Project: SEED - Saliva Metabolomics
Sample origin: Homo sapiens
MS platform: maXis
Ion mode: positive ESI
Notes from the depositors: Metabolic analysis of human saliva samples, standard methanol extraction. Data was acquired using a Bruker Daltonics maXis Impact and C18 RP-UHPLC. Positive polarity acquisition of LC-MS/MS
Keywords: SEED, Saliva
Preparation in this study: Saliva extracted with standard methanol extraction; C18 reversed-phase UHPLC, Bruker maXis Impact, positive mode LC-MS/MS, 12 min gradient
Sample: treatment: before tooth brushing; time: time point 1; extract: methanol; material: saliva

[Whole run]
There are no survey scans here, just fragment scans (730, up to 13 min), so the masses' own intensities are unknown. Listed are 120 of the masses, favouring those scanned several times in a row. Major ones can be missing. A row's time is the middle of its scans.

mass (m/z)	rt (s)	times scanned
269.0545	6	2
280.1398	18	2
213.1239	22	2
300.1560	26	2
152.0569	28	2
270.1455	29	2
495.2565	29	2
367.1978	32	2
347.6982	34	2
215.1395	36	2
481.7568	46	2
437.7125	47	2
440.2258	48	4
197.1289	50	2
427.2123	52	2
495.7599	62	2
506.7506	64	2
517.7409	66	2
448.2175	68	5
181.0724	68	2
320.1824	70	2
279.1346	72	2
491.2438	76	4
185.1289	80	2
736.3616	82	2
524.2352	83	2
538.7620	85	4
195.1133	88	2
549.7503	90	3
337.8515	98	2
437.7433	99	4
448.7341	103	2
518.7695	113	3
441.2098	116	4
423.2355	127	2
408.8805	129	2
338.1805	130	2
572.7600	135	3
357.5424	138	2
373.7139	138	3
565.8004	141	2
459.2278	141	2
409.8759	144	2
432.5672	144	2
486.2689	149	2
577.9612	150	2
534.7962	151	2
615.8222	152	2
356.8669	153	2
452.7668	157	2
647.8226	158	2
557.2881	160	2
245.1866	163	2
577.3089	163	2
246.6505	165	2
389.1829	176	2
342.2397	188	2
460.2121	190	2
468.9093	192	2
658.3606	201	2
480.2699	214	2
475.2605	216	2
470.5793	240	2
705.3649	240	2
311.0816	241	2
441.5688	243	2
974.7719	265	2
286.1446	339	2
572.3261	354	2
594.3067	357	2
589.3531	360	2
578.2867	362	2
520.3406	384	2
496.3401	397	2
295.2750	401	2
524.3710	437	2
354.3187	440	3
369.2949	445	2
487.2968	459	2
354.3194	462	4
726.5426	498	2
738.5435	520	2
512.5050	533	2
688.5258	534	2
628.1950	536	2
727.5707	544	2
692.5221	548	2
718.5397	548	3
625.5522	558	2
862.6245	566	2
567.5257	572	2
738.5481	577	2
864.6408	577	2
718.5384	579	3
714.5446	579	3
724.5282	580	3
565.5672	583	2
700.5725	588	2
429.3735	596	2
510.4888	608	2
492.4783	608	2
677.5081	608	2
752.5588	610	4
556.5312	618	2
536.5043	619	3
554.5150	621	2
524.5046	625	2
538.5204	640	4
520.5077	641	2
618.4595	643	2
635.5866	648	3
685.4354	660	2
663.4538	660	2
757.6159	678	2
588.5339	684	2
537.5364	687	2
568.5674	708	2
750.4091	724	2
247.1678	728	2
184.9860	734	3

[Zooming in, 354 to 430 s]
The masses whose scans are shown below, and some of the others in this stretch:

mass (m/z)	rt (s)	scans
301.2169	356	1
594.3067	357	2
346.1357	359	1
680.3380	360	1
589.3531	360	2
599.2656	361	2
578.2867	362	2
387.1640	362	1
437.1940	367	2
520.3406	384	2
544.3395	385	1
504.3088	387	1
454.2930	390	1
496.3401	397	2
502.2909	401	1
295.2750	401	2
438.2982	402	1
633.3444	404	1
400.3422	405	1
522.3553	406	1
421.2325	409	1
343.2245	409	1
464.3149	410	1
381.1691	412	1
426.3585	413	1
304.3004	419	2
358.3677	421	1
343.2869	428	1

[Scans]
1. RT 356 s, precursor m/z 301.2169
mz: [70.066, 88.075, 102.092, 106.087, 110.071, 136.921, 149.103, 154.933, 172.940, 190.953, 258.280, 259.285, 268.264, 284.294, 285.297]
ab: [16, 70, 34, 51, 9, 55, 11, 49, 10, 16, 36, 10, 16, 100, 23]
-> Fragments with one fitting formula: 88.075 C4H10NO+, 70.066 C4H8N+.

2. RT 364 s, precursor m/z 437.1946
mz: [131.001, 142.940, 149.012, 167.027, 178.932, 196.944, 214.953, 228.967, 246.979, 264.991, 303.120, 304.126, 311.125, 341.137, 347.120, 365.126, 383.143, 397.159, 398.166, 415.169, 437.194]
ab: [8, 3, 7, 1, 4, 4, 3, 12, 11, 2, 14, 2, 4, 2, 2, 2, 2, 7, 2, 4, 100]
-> Tentative composition C24H30NaO6+. This scan alone may not settle the call.

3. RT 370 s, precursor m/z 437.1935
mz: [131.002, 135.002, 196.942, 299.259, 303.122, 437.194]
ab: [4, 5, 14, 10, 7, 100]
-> Ion formula C24H30NaO6+; adduct and structure open. This scan alone may not settle the call.

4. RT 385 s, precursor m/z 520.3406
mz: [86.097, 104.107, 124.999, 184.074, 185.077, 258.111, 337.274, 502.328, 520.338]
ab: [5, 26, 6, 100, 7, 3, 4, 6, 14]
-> Lipid: LPC 18:2 (C26H50NO7P, [M+H]+). The chain is known only by its carbons and double bonds.
Peak formulas, by exact mass: 520.338 = C26H51NO7P+ (precursor); 502.328 = C26H49NO6P+ (H2O lost); 337.274 = C21H37O3+; 184.074 = C5H15NO4P+; 124.999 = C2H6O4P+; 104.107 = C5H14NO+; 86.097 = C5H12N+

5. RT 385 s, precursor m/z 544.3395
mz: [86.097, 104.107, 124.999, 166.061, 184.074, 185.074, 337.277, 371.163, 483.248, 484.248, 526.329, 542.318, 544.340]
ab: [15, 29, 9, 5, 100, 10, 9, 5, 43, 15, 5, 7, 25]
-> lysophosphatidylcholine; LPC 20:4; C28H50NO7P; [M+H]+. Double-bond position and branching are not determined.
Peak formulas, by exact mass: 544.340 = C28H51NO7P+ (precursor); 526.329 = C28H49NO6P+ (H2O lost); 371.163 = C18H28O6P+; 184.074 = C5H15NO4P+; 124.999 = C2H6O4P+; 104.107 = C5H14NO+; 86.097 = C5H12N+

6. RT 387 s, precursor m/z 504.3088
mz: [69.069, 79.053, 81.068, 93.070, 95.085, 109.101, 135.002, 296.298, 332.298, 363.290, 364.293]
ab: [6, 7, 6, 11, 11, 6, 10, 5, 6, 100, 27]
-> LPE 20:3, C25H46NO7P, [M+H]+; lysophosphatidylethanolamine by its class-specific fragments.
Peak formulas, by exact mass: 363.290 = C23H39O3+; 109.101 = C8H13+; 95.085 = C7H11+; 93.070 = C7H9+; 69.069 = C5H9+

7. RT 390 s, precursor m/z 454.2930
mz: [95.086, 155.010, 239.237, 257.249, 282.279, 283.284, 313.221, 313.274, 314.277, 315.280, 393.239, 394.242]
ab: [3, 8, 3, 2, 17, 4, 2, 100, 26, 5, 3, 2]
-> [M+H]+ of LPE 16:0, C21H44NO7P (rule-based lipid annotation).
Peak formulas, by exact mass: 313.274 = C19H37O3+; 282.279 = C18H36NO+; 155.010 = C3H8O5P+

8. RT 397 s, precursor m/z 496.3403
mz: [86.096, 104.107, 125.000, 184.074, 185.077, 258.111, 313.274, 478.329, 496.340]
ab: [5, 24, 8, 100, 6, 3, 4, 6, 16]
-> lysophosphatidylcholine; LPC 16:0; C24H50NO7P; [M+H]+.
Peak formulas, by exact mass: 496.340 = C24H51NO7P+ (precursor); 478.329 = C24H49NO6P+ (H2O lost); 184.074 = C5H15NO4P+; 125.000 = C2H6O4P+; 104.107 = C5H14NO+; 86.096 = C5H12N+

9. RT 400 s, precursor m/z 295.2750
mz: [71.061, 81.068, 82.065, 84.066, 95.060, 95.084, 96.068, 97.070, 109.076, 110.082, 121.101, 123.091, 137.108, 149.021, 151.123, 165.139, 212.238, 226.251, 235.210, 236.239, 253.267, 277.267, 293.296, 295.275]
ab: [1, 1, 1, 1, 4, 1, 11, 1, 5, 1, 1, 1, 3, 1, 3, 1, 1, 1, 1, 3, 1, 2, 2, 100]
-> Tentative composition C18H35N2O+. This scan alone may not settle the call.
Peak formulas, by exact mass: 295.275 = C18H35N2O+ (precursor); 236.239 = C16H30N+ (C2H5NO lost); 212.238 = C14H30N+ (C4H5NO lost); 165.139 = C10H17N2+; 151.123 = C9H15N2+; 137.108 = C8H13N2+; 123.091 = C7H11N2+; 121.101 = C9H13+; 109.076 = C6H9N2+; 95.060 = C5H7N2+; 82.065 = C5H8N+; 71.061 = C3H7N2+

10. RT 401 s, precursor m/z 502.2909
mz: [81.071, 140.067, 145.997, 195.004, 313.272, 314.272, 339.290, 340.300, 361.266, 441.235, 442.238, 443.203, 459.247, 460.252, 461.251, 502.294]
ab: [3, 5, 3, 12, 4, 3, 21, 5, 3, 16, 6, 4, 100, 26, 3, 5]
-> Tentative: LPE 18:1 (C23H46NO7P, [M+Na]+).
Peak formulas, by exact mass: 502.294 = C23H46NNaO7P+ (precursor); 459.247 = C21H41NaO7P+ (C2H5N lost); 339.290 = C21H39O3+; 195.004 = C3H9NaO6P+; 145.997 = C2H6NNaO3P+

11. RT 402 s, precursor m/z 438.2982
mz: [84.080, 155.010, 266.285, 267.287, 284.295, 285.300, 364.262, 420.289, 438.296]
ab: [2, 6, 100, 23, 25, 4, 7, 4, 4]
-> Level 3: C21H44NO6P | [M+H]+ | LPE O-16:1 or isomer.
Peak formulas, by exact mass: 438.296 = C21H45NO6P+ (precursor); 420.289 = C21H43NO5P+ (H2O lost); 364.262 = C18H39NO4P+ (C3H6O2 lost); 284.295 = C18H38NO+; 266.285 = C18H36N+; 155.010 = C3H8O5P+; 84.080 = C5H10N+

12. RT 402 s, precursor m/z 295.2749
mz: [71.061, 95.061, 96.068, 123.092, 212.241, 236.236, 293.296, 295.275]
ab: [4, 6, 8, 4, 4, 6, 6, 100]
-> Tentative composition C18H35N2O+.
Peak formulas, by exact mass: 295.275 = C18H35N2O+ (precursor); 236.236 = C16H30N+ (C2H5NO lost); 123.092 = C7H11N2+; 95.061 = C5H7N2+; 71.061 = C3H7N2+
Ranked candidates for C18H34N2O [M+H]+: 1-(1-methylpyrazol-4-yl)tetradecan-3-ol, CCCCCCCCCCCC(O)CCc1cnn(C)c1 (0.09); 1-(2-methylpyrazol-3-yl)tetradecan-3-ol, CCCCCCCCCCCC(O)CCc1ccnn1C (0.05); 1-(1-methylimidazol-2-yl)tetradecan-3-ol, CCCCCCCCCCCC(O)CCc1nccn1C (0.04); other (0.82)

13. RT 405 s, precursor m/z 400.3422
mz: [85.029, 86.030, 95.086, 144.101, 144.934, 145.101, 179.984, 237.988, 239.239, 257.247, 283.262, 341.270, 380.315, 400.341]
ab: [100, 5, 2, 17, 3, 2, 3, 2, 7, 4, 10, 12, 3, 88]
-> Lipid: CAR 16:0 (C23H45NO4, [M+H]+).
Peak formulas, by exact mass: 400.341 = C23H46NO4+ (precursor); 341.270 = C20H37O4+ (C3H9N lost); 283.262 = C18H35O2+; 257.247 = C16H33O2+; 144.101 = C7H14NO2+; 85.029 = C4H5O2+

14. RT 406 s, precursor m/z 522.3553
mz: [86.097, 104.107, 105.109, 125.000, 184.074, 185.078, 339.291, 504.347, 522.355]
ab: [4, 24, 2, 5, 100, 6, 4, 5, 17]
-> Level 3: LPC 18:1 | C26H52NO7P | [M+H]+.
Peak formulas, by exact mass: 522.355 = C26H53NO7P+ (precursor); 504.347 = C26H51NO6P+ (H2O lost); 184.074 = C5H15NO4P+; 125.000 = C2H6O4P+; 104.107 = C5H14NO+; 86.097 = C5H12N+

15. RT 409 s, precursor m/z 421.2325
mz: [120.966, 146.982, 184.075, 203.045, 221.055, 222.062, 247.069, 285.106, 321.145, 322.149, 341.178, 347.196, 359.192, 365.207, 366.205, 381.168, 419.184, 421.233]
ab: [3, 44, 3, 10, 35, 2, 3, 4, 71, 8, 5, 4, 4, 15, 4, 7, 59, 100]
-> Likely Tri(butoxyethyl)phosphate, CCCCOCCOP(=O)(OCCOCCCC)OCCOCCCC (C18H39O7P, [M+Na]+).
Peak formulas, by exact mass: 421.233 = C18H39NaO7P+ (precursor); 347.196 = C15H33NaO5P+ (C3H6O2 lost); 321.145 = C12H27NaO6P+; 247.069 = C8H17NaO5P+; 221.055 = C6H15NaO5P+; 203.045 = C6H13NaO4P+; 146.982 = C2H5NaO4P+
Ranked candidates for C18H39O7P [M+Na]+: Tri(butoxyethyl)phosphate, CCCCOCCOP(=O)(OCCOCCCC)OCCOCCCC (0.88); other (0.12)

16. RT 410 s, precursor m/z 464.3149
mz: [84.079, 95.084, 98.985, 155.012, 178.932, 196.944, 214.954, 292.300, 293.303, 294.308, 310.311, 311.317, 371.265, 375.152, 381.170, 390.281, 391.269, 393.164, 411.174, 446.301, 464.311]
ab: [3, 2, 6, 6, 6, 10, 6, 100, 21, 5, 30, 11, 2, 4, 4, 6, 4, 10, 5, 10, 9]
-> Likely the lipid LPE O-18:2 (C23H46NO6P, [M+H]+). This scan alone may not settle the call.
Peak formulas, by exact mass: 464.311 = C23H47NO6P+ (precursor); 446.301 = C23H45NO5P+ (H2O lost); 310.311 = C20H40NO+; 292.300 = C20H38N+

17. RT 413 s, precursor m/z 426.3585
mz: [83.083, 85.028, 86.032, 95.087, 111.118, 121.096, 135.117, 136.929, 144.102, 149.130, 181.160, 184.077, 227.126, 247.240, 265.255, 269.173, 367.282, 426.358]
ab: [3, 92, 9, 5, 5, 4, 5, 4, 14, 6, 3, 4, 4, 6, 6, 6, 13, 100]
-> CAR 18:1, C25H47NO4, [M+H]+; acylcarnitine by its class-specific fragments.
Peak formulas, by exact mass: 426.358 = C25H48NO4+ (precursor); 144.102 = C7H14NO2+; 135.117 = C10H15+; 85.028 = C4H5O2+

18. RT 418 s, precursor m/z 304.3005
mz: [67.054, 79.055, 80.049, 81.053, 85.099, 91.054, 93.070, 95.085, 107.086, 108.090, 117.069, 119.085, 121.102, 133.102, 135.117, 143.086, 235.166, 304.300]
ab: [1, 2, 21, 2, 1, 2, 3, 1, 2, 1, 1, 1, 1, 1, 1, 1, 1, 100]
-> Ion formula C21H38N+; adduct and structure open.
Peak formulas, by exact mass: 304.300 = C21H38N+ (precursor); 135.117 = C10H15+; 133.102 = C10H13+; 121.102 = C9H13+; 119.085 = C9H11+; 107.086 = C8H11+; 95.085 = C7H11+; 93.070 = C7H9+; 91.054 = C7H7+; 80.049 = C5H6N+; 79.055 = C6H7+

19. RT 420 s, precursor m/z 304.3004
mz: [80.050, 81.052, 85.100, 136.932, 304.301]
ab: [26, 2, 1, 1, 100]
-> [M]+ of C21H38N; probably Cetylpyridinium, CCCCCCCCCCCCCCCC[n+]1ccccc1 or a near isomer.
Peak formulas, by exact mass: 304.301 = C21H38N+ (precursor); 80.050 = C5H6N+

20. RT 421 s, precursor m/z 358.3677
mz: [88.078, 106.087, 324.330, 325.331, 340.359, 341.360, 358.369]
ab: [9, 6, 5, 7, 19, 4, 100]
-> Ion formula C22H48NO2+; adduct and structure open. This scan alone may not settle the call.
Peak formulas, by exact mass: 358.369 = C22H48NO2+ (precursor); 340.359 = C22H46NO+ (H2O lost)

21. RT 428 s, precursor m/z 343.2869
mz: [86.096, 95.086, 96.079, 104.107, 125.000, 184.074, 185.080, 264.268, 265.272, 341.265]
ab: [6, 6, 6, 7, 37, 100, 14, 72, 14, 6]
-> Fragments with one fitting formula: 104.107 C5H14NO+, 95.086 C7H11+, 86.096 C5H12N+.

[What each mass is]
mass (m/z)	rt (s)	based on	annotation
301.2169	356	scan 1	unknown
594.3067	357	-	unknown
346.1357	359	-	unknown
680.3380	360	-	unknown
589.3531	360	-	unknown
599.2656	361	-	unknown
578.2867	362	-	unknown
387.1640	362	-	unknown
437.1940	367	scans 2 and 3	tentatively C24H30NaO6+
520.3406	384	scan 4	LPC 18:2, C26H50NO7P [M+H]+
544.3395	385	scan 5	LPC 20:4, C28H50NO7P [M+H]+
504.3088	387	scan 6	LPE 20:3, C25H46NO7P [M+H]+
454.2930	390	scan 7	LPE 16:0, C21H44NO7P [M+H]+
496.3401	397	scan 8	LPC 16:0, C24H50NO7P [M+H]+
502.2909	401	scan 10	tentatively LPE 18:1 or an isomer, C23H46NO7P [M+Na]+
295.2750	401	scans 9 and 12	tentatively C18H35N2O+
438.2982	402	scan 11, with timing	tentatively LPE O-16:1 or an isomer, C21H44NO6P [M+H]+, though it may just be [M+K]+ of the molecule that gives 400.3422 (CAR 16:0)
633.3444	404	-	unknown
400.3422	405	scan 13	CAR 16:0, C23H45NO4 [M+H]+
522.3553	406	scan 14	LPC 18:1, C26H52NO7P [M+H]+
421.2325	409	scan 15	likely Tri(butoxyethyl)phosphate, C18H39O7P [M+Na]+, usually a lab contaminant
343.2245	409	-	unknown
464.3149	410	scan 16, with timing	likely LPE O-18:2, C23H46NO6P [M+H]+, though it may just be [M+K]+ of the molecule that gives 426.3585 (CAR 18:1)
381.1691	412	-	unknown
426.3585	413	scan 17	CAR 18:1, C25H47NO4 [M+H]+
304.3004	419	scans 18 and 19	likely Cetylpyridinium or an isomer, C21H38N [M]+, usually a lab contaminant
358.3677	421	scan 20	probably C22H48NO2+
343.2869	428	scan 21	unknown